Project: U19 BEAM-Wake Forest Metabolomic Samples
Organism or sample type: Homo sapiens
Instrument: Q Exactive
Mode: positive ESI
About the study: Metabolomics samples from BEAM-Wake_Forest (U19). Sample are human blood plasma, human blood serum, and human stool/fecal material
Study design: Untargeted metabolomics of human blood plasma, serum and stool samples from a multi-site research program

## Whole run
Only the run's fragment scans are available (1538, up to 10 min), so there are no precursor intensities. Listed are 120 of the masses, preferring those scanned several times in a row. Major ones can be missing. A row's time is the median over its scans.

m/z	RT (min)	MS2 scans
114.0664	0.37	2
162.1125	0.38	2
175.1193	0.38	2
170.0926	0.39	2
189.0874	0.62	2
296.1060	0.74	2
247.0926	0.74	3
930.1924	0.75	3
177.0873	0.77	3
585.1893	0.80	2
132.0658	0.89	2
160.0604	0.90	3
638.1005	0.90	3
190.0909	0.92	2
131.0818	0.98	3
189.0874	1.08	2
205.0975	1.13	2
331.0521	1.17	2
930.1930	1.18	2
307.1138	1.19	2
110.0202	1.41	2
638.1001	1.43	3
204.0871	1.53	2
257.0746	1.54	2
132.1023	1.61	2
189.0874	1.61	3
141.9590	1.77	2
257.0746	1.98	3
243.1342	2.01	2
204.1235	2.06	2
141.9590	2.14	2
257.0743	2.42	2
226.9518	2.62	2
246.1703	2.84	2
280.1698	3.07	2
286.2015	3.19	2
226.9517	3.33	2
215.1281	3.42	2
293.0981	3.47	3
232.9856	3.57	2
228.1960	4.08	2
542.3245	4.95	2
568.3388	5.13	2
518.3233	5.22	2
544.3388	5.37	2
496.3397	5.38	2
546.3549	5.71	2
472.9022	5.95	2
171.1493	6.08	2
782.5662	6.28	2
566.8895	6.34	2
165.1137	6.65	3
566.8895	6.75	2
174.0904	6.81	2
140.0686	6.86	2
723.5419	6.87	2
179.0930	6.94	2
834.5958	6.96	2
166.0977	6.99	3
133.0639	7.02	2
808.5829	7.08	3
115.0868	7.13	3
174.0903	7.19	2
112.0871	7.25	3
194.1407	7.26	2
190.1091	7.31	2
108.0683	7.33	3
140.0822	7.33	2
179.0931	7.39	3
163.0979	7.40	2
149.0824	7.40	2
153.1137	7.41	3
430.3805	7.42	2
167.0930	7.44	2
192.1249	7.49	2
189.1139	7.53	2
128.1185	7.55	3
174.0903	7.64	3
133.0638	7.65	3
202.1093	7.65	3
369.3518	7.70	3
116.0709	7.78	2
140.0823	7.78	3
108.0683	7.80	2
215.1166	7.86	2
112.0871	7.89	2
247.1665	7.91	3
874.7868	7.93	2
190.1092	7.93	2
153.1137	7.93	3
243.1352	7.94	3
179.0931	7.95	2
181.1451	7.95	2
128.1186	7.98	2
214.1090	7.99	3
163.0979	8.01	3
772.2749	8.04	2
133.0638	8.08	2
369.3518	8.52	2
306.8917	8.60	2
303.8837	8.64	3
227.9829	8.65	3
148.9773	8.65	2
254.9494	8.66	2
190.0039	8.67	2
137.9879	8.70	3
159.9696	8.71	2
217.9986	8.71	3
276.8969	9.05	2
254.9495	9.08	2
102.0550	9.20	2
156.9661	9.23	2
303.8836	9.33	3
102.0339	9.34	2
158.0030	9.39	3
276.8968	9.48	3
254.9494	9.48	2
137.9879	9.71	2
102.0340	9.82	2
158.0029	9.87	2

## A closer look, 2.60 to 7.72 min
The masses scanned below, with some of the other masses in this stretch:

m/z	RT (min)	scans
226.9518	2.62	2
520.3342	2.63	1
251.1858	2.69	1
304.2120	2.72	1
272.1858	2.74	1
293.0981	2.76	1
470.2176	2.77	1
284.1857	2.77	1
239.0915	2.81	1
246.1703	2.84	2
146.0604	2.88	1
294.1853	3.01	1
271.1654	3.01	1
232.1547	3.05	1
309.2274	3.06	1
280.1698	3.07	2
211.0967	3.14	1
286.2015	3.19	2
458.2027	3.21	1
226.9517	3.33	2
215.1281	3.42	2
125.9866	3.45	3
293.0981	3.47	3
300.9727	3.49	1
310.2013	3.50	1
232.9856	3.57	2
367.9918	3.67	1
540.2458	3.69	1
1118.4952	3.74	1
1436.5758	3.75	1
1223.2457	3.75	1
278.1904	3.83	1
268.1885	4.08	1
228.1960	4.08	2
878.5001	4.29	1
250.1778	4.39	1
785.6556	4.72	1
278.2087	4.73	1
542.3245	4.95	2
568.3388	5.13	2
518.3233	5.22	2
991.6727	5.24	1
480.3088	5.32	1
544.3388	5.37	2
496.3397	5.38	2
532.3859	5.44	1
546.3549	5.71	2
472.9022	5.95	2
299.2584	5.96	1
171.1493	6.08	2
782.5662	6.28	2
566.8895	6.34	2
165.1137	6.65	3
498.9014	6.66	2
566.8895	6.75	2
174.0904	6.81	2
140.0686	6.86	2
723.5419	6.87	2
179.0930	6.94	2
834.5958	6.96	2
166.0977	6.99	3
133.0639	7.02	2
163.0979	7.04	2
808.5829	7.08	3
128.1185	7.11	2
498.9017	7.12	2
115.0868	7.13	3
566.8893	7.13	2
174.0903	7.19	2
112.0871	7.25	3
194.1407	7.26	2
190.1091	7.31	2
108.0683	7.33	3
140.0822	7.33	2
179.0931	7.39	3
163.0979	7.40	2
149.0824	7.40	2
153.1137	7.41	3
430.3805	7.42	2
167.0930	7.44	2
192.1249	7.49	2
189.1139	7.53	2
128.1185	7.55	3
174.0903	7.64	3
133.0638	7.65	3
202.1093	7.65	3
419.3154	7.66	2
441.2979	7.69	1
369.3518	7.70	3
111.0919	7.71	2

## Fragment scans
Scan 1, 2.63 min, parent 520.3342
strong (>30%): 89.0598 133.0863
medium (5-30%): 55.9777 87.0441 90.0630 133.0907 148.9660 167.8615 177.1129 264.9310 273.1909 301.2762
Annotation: Best structure, with high confidence: undecaethylene glycol, OCCOCCOCCOCCOCCOCCOCCOCCOCCOCCOCCO (C22H46O12, [M+NH4]+). Class: Organooxygen compounds.
Annotated peaks: 177.1129 C8H17O4+ (*CCOCCOCCOCCO) | 133.0863 C6H13O3+ (*CCOCCOCCO) | 89.0598 C4H9O2+ (*CCOCCO) | 87.0441 C4H7O2+
Chance of each structure for C22H46O12 [M+NH4]+: 93% undecaethylene glycol, OCCOCCOCCOCCOCCOCCOCCOCCOCCOCCOCCO | 7% none of these

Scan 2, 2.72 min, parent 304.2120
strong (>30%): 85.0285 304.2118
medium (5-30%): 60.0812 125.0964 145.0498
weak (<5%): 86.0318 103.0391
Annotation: Level 3: CAR 8:0;O | C15H29NO5 | [M+H]+. Only the carbons, unsaturation and extra oxygens of the chain are known.
Annotated peaks: 304.2118 C15H30NO5+ precursor | 145.0498 C6H9O4+ (loss of C9H21NO) | 125.0964 C8H13O+ (loss of C7H17NO4) | 103.0391 C4H7O3+ | 85.0285 C4H5O2+ | 60.0812 C3H10N+

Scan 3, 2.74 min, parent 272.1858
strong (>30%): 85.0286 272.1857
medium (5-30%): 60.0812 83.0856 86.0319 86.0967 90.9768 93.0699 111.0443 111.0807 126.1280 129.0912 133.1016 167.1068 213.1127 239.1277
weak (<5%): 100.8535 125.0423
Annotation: Fragments are those of a acylcarnitine. Mass fits CAR 7:1, C14H25NO4, as [M+H]+.
Annotated peaks: 272.1857 C14H26NO4+ precursor | 213.1127 C11H17O4+ (loss of C3H9N) | 167.1068 C10H15O2+ (loss of C4H11NO2) | 133.1016 C10H13+ | 129.0912 C7H13O2+ (loss of C7H13NO2) | 126.1280 C8H16N+ (loss of C6H10O4) | 111.0807 C7H11O+ (loss of C7H15NO3) | 111.0443 C6H7O2+ (loss of C8H19NO2) | 93.0699 C7H9+ (loss of C7H17NO4) | 86.0967 C5H12N+ (loss of C9H14O4) | 85.0286 C4H5O2+ (loss of C10H21NO2) | 83.0856 C6H11+ (loss of C8H15NO4) | 60.0812 C3H10N+

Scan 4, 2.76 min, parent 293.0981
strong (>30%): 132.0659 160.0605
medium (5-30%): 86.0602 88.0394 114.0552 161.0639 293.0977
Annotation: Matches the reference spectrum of EDTA. Formula C10H16N2O8, ion [M+H]+, structure O=C(O)CN(CCN(CC(=O)O)CC(=O)O)CC(=O)O.
Annotated peaks: 293.0977 C10H17N2O8+ precursor | 160.0605 C6H10NO4+ (*CCN(CC(=O)O)CC(=O)O) | 132.0659 C5H10NO3+ (loss of C5H7NO5) | 114.0552 C5H8NO2+ (loss of C5H9NO6) | 88.0394 C3H6NO2+ | 86.0602 C4H8NO+

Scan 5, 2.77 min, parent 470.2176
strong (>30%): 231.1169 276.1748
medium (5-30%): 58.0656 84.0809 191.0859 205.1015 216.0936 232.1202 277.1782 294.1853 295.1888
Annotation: Likely formula C26H31NO7 ([M+H]+, ion C26H32NO7+). Class: Organooxygen compounds.
Annotated peaks: 294.1853 C20H24NO+ (loss of C6H8O6) | 276.1748 C20H22N+ (loss of C6H10O7) | 231.1169 C18H15+ | 216.0936 C17H12+• | 205.1015 C16H13+ | 191.0859 C15H11+ | 84.0809 C5H10N+ | 58.0656 C3H8N+
Chance of each structure for C26H31NO7 [M+H]+: 18% CN(C)CCC=C1c2ccccc2CC(OC2OC(C(=O)O)C(O)C(O)C2O)c2ccccc21 (in silico) | 9% C[N+](C)(CCC=C1c2ccccc2CC(O)c2ccccc21)C1OC(C(=O)[O-])C(O)C(O)C1O | 73% none of these

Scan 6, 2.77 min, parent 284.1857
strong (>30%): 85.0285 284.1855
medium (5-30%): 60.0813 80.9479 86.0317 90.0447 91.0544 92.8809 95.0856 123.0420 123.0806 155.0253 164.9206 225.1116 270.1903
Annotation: CAR 8:2, C15H25NO4, [M+H]+; acylcarnitine by its class-specific fragments.
Annotated peaks: 284.1855 C15H26NO4+ precursor | 225.1116 C12H17O4+ (loss of C3H9N) | 123.0806 C8H11O+ (loss of C7H15NO3) | 95.0856 C7H11+ (loss of C8H15NO4) | 91.0544 C7H7+ (loss of C8H19NO4) | 85.0285 C4H5O2+ (loss of C11H21NO2) | 60.0813 C3H10N+

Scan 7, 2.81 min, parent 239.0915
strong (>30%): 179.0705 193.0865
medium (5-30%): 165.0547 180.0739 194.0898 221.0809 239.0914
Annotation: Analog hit: 3-hydroxy-4,6-nonadienoic acid | CCC=CC=CC(O)CC(=O)O | [M+H-H2O]+ | delta +86.0004 | +C3H2O3. 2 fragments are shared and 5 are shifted. Ion formula C12H15O5+. The scaffold is a hypothesis.
Annotated peaks: 239.0914 C12H15O5+ precursor | 221.0809 C12H13O4+ (loss of H2O) | 193.0865 C11H13O3+ (loss of CH2O2) | 179.0705 C10H11O3+ (loss of C2H4O2) | 165.0547 C9H9O3+ (loss of C3H6O2)

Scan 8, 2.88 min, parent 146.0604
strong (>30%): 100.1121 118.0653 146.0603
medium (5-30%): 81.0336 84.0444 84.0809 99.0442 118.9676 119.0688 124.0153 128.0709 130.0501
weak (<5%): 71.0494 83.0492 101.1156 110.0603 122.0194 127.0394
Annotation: Composition C9H8NO+; not identified further. Class: Indoles and derivatives.
Annotated peaks: 146.0603 C9H8NO+ precursor | 118.0653 C8H8N+ (loss of CO) | 81.0336 C5H5O+ (loss of C4H3N)

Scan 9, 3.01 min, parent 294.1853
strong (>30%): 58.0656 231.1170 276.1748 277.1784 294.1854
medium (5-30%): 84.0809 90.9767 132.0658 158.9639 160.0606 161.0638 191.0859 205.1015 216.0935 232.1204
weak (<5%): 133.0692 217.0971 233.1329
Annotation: Likely formula C20H23NO ([M+H]+, ion C20H24NO+). Class: Dibenzocycloheptenes.
Annotated peaks: 294.1854 C20H24NO+ precursor | 276.1748 C20H22N+ (loss of H2O) | 233.1329 C18H17+ (loss of C2H7NO) | 231.1170 C18H15+ | 216.0935 C17H12+• | 205.1015 C16H13+ (loss of C4H11NO) | 191.0859 C15H11+ (loss of C5H13NO) | 84.0809 C5H10N+ | 58.0656 C3H8N+
Chance of each structure for C20H23NO [M+H]+: 61% E-10-Hydroxyamitriptyline, CN(C)CCC=C1c2ccccc2CC(O)c2ccccc21 | 5% CN(C)CCCC1(O)c2ccccc2C=Cc2ccccc21 | 34% none of these

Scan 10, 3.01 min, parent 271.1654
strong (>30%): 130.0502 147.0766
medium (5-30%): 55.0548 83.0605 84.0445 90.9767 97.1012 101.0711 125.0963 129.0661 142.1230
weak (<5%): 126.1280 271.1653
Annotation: Likely formula C13H22N2O4 ([M+H]+, ion C13H23N2O4+). Class: Carboxylic acids and derivatives.
Annotated peaks: 271.1653 C13H23N2O4+ precursor | 147.0766 C5H11N2O3+ (loss of C8H12O) | 142.1230 C8H16NO+ (loss of C5H7NO3) | 130.0502 C5H8NO3+ (loss of C8H15NO) | 129.0661 C5H9N2O2+ (loss of C8H14O2) | 126.1280 C8H16N+ (loss of C5H7NO4) | 125.0963 C8H13O+ (loss of C5H10N2O3) | 101.0711 C4H9N2O+ (loss of C9H14O3) | 97.1012 C7H13+ (loss of C6H10N2O4) | 84.0445 C4H6NO+ (loss of C9H17NO3) | 83.0605 C4H7N2+ (loss of C9H16O4) | 55.0548 C4H7+

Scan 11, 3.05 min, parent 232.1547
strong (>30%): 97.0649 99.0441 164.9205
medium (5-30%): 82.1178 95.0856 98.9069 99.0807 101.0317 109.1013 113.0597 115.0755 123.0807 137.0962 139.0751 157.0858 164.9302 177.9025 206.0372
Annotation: Likely formula C11H18O4 ([M+NH4]+, ion C11H22NO4+).
Annotated peaks: 157.0858 C8H13O3+ (loss of C3H9NO) | 139.0751 C8H11O2+ | 137.0962 C9H13O+ | 123.0807 C8H11O+ | 115.0755 C6H11O2+ (loss of C5H11NO2) | 113.0597 C6H9O2+ (loss of C5H13NO2) | 109.1013 C8H13+ (loss of C3H9NO4) | 99.0807 C6H11O+ (loss of C5H11NO3) | 99.0441 C5H7O2+ (loss of C6H15NO2) | 97.0649 C6H9O+ (loss of C5H13NO3) | 95.0856 C7H11+ (loss of C4H11NO4)

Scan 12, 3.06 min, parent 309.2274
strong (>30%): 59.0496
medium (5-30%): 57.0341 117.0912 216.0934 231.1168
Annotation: Level 2: PPG (5) | C15H32O6 | [M+H]+ | CC(O)COC(C)COC(C)COC(C)COC(C)CO.
Annotated peaks: 117.0912 C6H13O2+ (loss of C9H20O4) | 59.0496 C3H7O+ | 57.0341 C3H5O+

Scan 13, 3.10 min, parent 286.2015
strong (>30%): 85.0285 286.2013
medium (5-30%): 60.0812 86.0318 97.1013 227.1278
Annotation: Composition C15H28NO4+; not identified further. Class: Fatty Acyls.
Annotated peaks: 286.2013 C15H28NO4+ precursor | 227.1278 C12H19O4+ (loss of C3H9N) | 97.1013 C7H13+ (loss of C8H15NO4) | 85.0285 C4H5O2+ | 60.0812 C3H10N+

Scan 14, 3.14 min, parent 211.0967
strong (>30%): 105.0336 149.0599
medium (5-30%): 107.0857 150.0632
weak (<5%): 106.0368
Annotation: Likely formula C11H14O4 ([M+H]+, ion C11H15O4+). Class: Benzene and substituted derivatives.
Annotated peaks: 149.0599 C9H9O2+ (loss of C2H6O2) | 107.0857 C8H11+ (loss of C3H4O4) | 105.0336 C7H5O+ (loss of C4H10O3)
Chance of each structure for C11H14O4 [M+H]+: 59% 2-(2-Hydroxyethoxy)ethyl benzoate, O=C(OCCOCCO)c1ccccc1 | 41% none of these

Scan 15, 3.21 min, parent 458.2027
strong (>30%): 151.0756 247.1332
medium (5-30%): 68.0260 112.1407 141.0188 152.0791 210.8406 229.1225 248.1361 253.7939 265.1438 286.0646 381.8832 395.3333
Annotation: Likely formula C21H28O10 ([M+NH4]+, ion C21H32NO10+). Class: Organooxygen compounds.
Annotated peaks: 265.1438 C15H21O4+ (loss of C6H11NO6) | 247.1332 C15H19O3+ | 229.1225 C15H17O2+ | 151.0756 C9H11O2+ | 141.0188 C6H5O4+
Chance of each structure for C21H28O10 [M+NH4]+: 45% gamma-CEHC glucuronide, Cc1c(OC2OC(C(=O)O)C(O)C(O)C2O)cc2c(c1C)OC(C)(CCC(=O)O)CC2 | 55% none of these

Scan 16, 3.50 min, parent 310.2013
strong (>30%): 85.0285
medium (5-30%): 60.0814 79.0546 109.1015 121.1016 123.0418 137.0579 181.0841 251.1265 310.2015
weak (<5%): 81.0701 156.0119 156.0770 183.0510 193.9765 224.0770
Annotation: Composition C17H28NO4+; not identified further. Class: Fatty Acyls.
Annotated peaks: 310.2015 C17H28NO4+ precursor | 121.1016 C9H13+ (loss of C8H15NO4) | 109.1015 C8H13+ | 85.0285 C4H5O2+ | 81.0701 C6H9+ | 79.0546 C6H7+ | 60.0814 C3H10N+

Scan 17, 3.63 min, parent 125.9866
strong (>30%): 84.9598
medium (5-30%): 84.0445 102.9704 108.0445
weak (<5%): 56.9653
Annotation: Likely calcium adduct ion: CaC3H4NO2+.

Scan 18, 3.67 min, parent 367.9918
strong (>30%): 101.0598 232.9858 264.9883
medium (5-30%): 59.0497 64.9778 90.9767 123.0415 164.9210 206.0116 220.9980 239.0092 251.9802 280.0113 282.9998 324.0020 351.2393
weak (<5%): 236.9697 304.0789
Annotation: Mass differences fit CO2 to 324.0020. Small ions: 101.0598 C5H9O2+, 59.0497 C3H7O+. No formula scored well. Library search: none.

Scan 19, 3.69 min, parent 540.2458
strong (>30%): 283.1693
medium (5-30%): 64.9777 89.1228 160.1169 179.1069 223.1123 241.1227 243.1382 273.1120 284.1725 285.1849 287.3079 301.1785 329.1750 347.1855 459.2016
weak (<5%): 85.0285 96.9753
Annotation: Tentative composition C26H38NO11+.
Annotated peaks: 459.2016 C25H31O8+ | 347.1855 C20H27O5+ (loss of C6H11NO6) | 329.1750 C20H25O4+ | 285.1849 C19H25O2+ | 283.1693 C19H23O2+ | 273.1120 C16H17O4+ | 243.1382 C16H19O2+ | 241.1227 C16H17O2+ | 223.1123 C16H15O+ | 179.1069 C11H15O2+ | 85.0285 C4H5O2+

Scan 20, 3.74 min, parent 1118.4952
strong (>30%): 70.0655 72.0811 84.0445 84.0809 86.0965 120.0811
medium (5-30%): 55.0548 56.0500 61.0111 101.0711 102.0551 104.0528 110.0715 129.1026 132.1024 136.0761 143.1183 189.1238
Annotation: Small ions: 143.1183 C7H15N2O+, 136.0761 C8H10NO+, 132.1024 C6H14NO2+, 129.1026 C6H13N2O+, 120.0811 C8H10N+, 110.0715 C5H8N3+, 102.0551 C4H8NO2+, 101.0711 C4H9N2O+, 86.0965 C5H12N+, 84.0809 C5H10N+, 84.0445 C4H6NO+, 72.0811 C4H10N+, 70.0655 C4H8N+, 56.0500 C3H6N+, 55.0548 C4H7+. Commonly read as 136.0761 (tyrosine immonium), 120.0811 (phenylalanine immonium), 110.0715 (histidine immonium), though other structures fit. No formula scored well. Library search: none.

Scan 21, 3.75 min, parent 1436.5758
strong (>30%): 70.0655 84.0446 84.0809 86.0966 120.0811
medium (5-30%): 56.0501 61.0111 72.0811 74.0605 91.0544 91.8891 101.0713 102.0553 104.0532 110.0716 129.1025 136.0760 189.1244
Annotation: Small ions: 136.0760 C8H10NO+, 129.1025 C6H13N2O+, 120.0811 C8H10N+, 110.0716 C5H8N3+, 102.0553 C4H8NO2+, 101.0713 C4H9N2O+, 91.0544 C7H7+, 86.0966 C5H12N+, 84.0809 C5H10N+, 84.0446 C4H6NO+, 74.0605 C3H8NO+, 72.0811 C4H10N+, 70.0655 C4H8N+. Commonly read as 136.0760 (tyrosine immonium), 120.0811 (phenylalanine immonium), 110.0716 (histidine immonium), though other structures fit. No formula scored well. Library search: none.

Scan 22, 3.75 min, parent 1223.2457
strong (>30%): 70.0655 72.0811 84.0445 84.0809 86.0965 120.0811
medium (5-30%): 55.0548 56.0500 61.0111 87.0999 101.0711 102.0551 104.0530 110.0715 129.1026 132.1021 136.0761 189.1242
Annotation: Small ions: 136.0761 C8H10NO+, 132.1021 C6H14NO2+, 129.1026 C6H13N2O+, 120.0811 C8H10N+, 110.0715 C5H8N3+, 102.0551 C4H8NO2+, 101.0711 C4H9N2O+, 86.0965 C5H12N+, 84.0809 C5H10N+, 84.0445 C4H6NO+, 72.0811 C4H10N+, 70.0655 C4H8N+, 56.0500 C3H6N+, 55.0548 C4H7+. Commonly read as 136.0761 (tyrosine immonium), 120.0811 (phenylalanine immonium), 110.0715 (histidine immonium), though other structures fit. No formula scored well. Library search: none.

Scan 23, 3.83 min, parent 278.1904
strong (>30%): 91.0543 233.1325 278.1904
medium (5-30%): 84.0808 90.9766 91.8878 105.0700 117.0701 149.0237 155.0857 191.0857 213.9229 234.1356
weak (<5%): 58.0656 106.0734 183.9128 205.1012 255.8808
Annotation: Composition C20H24N+; not identified further. Class: Dibenzocycloheptenes.
Annotated peaks: 278.1904 C20H24N+ precursor | 233.1325 C18H17+ (loss of C2H7N) | 205.1012 C16H13+ (loss of C4H11N) | 191.0857 C15H11+ (loss of C5H13N) | 155.0857 C12H11+ (loss of C8H13N) | 117.0701 C9H9+ (loss of C11H15N) | 105.0700 C8H9+ (loss of C12H15N) | 91.0543 C7H7+ (loss of C13H17N) | 84.0808 C5H10N+ (loss of C15H14) | 58.0656 C3H8N+

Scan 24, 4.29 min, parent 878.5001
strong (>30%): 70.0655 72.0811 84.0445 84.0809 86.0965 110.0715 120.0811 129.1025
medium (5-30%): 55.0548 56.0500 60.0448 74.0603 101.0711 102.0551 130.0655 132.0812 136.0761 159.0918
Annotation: Small ions: 159.0918 C10H11N2+, 136.0761 C8H10NO+, 132.0812 C9H10N+, 130.0655 C9H8N+, 129.1025 C6H13N2O+, 120.0811 C8H10N+, 110.0715 C5H8N3+, 102.0551 C4H8NO2+, 101.0711 C4H9N2O+, 86.0965 C5H12N+, 84.0809 C5H10N+, 84.0445 C4H6NO+, 74.0603 C3H8NO+, 72.0811 C4H10N+, 70.0655 C4H8N+, 60.0448 C2H6NO+, 56.0500 C3H6N+, 55.0548 C4H7+. Commonly read as 159.0918 (tryptophan immonium), 136.0761 (tyrosine immonium), 120.0811 (phenylalanine immonium), though other structures fit. No formula scored well. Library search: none.

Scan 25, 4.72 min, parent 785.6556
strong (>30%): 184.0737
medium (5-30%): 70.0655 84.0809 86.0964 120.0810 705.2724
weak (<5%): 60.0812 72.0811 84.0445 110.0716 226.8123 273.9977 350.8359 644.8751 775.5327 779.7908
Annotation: Fragments are those of a sphingomyelin. Mass fits SM 40:2;O2, C45H89N2O6P, as [M+H]+.
Annotated peaks: 184.0737 C5H15NO4P+ | 120.0810 C8H10N+ | 86.0964 C5H12N+ | 84.0809 C5H10N+ | 84.0445 C4H6NO+ | 72.0811 C4H10N+ | 70.0655 C4H8N+ | 60.0812 C3H10N+

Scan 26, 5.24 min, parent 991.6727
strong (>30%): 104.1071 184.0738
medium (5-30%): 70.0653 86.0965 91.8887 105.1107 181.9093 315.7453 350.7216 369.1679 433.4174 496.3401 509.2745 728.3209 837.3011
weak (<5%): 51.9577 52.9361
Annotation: Probably LPC 16:0, C24H50NO7P, as [2M+H]+. Another ion of the same compound would help confirm this.
Annotated peaks: 496.3401 C24H51NO7P+ | 369.1679 C15H30O8P+ | 184.0738 C5H15NO4P+ | 104.1071 C5H14NO+ | 86.0965 C5H12N+ | 70.0653 C4H8N+

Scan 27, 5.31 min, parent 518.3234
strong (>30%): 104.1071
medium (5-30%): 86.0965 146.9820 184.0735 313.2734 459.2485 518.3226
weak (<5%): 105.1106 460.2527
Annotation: Elutes with scan 26, and together they fit one molecule, C24H50NO7P, as [2M+H]+ there and [M+Na]+ here. C24H50NO7P, seen as [M+Na]+: LPC 16:0. Compound class: lysophosphatidylcholine.
Annotated peaks: 518.3226 C24H50NNaO7P+ precursor | 459.2485 C21H41NaO7P+ (loss of C3H9N) | 313.2734 C19H37O3+ | 146.9820 C2H5NaO4P+ | 104.1071 C5H14NO+ | 86.0965 C5H12N+

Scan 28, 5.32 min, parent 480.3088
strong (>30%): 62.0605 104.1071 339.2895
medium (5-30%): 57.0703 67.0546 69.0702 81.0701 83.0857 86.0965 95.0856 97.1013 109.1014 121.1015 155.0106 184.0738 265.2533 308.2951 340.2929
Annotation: Composition C23H47NO7P+; not identified further. Class: Glycerophospholipids.
Annotated peaks: 339.2895 C21H39O3+ (loss of C2H8NO4P) | 308.2951 C20H38NO+ (loss of C3H9O6P) | 265.2533 C18H33O+ | 184.0738 C5H15NO4P+ | 155.0106 C3H8O5P+ | 121.1015 C9H13+ | 109.1014 C8H13+ | 104.1071 C5H14NO+ | 97.1013 C7H13+ | 95.0856 C7H11+ | 86.0965 C5H12N+ | 83.0857 C6H11+ | 81.0701 C6H9+ | 69.0702 C5H9+ | 67.0546 C5H7+ | 62.0605 C2H8NO+ | 57.0703 C4H9+

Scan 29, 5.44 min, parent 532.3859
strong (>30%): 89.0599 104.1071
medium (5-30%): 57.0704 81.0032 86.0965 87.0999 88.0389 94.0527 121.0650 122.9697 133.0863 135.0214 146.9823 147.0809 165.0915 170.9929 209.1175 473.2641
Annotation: Composition C28H54NO8+; not identified further. Class: Benzene and substituted derivatives.
Annotated peaks: 209.1175 C12H17O3+ | 165.0915 C10H13O2+ | 147.0809 C10H11O+ | 121.0650 C8H9O+ | 57.0704 C4H9+

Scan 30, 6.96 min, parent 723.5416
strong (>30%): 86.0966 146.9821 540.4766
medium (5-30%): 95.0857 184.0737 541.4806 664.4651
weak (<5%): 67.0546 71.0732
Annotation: Likely formula C39H77N2O6P ([M+Na]+, ion C39H77N2NaO6P+). Class: Sphingolipids.
Annotated peaks: 540.4766 C34H63NNaO2+ (loss of C5H14NO4P) | 146.9821 C2H5NaO4P+ | 95.0857 C7H11+ | 86.0966 C5H12N+ | 67.0546 C5H7+

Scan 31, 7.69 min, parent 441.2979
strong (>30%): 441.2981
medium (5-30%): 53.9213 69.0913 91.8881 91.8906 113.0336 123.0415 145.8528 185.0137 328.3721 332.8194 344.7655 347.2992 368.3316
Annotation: Composition C26H42NaO4+; not identified further. Another ion of the same compound would help confirm this.

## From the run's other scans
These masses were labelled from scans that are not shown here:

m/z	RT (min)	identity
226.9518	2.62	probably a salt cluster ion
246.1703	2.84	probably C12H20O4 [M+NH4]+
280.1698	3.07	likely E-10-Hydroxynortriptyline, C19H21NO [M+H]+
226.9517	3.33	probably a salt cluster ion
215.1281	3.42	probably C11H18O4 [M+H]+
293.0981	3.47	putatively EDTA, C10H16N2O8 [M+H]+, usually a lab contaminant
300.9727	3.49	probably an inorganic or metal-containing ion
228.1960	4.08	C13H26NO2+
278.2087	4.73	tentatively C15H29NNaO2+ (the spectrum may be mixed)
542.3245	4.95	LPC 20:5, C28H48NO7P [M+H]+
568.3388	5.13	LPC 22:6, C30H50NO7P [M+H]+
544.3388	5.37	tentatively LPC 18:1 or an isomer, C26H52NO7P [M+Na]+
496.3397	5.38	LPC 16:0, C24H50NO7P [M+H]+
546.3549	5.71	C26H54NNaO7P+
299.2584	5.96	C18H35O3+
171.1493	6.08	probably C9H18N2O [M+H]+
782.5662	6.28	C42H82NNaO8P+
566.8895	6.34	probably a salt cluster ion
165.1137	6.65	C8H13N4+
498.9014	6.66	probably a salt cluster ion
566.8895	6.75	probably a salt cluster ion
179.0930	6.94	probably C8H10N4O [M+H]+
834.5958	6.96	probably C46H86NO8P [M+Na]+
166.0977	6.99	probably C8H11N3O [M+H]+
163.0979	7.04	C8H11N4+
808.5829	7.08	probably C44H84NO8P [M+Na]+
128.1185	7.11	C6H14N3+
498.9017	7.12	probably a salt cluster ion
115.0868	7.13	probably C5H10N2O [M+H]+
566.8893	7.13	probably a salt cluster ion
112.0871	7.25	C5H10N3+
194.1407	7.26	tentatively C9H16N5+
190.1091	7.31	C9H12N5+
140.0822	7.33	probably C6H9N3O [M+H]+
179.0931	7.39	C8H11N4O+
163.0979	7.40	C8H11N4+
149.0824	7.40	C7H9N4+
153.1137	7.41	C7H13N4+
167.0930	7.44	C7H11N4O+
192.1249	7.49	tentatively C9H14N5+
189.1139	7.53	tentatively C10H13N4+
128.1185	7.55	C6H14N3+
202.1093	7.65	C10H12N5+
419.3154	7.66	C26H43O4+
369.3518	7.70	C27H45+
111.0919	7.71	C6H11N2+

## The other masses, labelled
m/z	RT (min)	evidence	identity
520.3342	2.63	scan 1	undecaethylene glycol, C22H46O12 [M+NH4]+, usually a lab contaminant
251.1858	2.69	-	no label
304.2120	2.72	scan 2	CAR 8:0;O, C15H29NO5 [M+H]+
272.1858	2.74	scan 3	CAR 7:1, C14H25NO4 [M+H]+
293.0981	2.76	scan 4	putatively EDTA, C10H16N2O8 [M+H]+, usually a lab contaminant
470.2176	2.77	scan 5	probably C26H31NO7 [M+H]+
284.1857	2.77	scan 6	CAR 8:2, C15H25NO4 [M+H]+
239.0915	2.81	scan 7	C12H15O5+
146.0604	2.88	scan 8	C9H8NO+
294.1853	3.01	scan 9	probably C20H23NO [M+H]+
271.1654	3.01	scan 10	probably C13H22N2O4 [M+H]+
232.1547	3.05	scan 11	probably C11H18O4 [M+NH4]+
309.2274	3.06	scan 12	putatively PPG (5), C15H32O6 [M+H]+, usually a lab contaminant
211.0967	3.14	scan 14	probably C11H14O4 [M+H]+
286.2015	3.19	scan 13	C15H28NO4+
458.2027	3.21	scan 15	probably C21H28O10 [M+NH4]+
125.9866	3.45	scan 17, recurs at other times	probably a calcium adduct ion (perhaps background, or a peak's tail)
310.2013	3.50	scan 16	C17H28NO4+
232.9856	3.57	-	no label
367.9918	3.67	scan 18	no label
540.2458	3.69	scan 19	tentatively C26H38NO11+
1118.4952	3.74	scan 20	no label
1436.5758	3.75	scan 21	no label
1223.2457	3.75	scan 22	no label
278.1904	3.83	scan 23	C20H24N+
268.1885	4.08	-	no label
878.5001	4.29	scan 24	no label
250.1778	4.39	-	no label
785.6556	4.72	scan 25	SM 40:2;O2, C45H89N2O6P [M+H]+
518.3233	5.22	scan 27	putatively LPC 16:0, C24H50NO7P [M+Na]+
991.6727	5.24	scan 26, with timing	probably [2M+H]+ of the molecule that gives 518.3233 (putatively LPC 16:0)
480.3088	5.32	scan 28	C23H47NO7P+
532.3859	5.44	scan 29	C28H54NO8+
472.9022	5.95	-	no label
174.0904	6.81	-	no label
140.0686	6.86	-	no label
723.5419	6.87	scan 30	probably C39H77N2O6P [M+Na]+
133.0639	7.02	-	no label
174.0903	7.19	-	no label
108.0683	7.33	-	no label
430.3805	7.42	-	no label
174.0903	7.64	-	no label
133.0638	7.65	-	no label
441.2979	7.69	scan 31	probably C26H42NaO4+

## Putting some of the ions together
- At 5.22 min, 2 masses probably come from one molecule, putatively LPC 16:0 (C24H50NO7P): 518.3233 [M+Na]+ and 991.6727 [2M+H]+.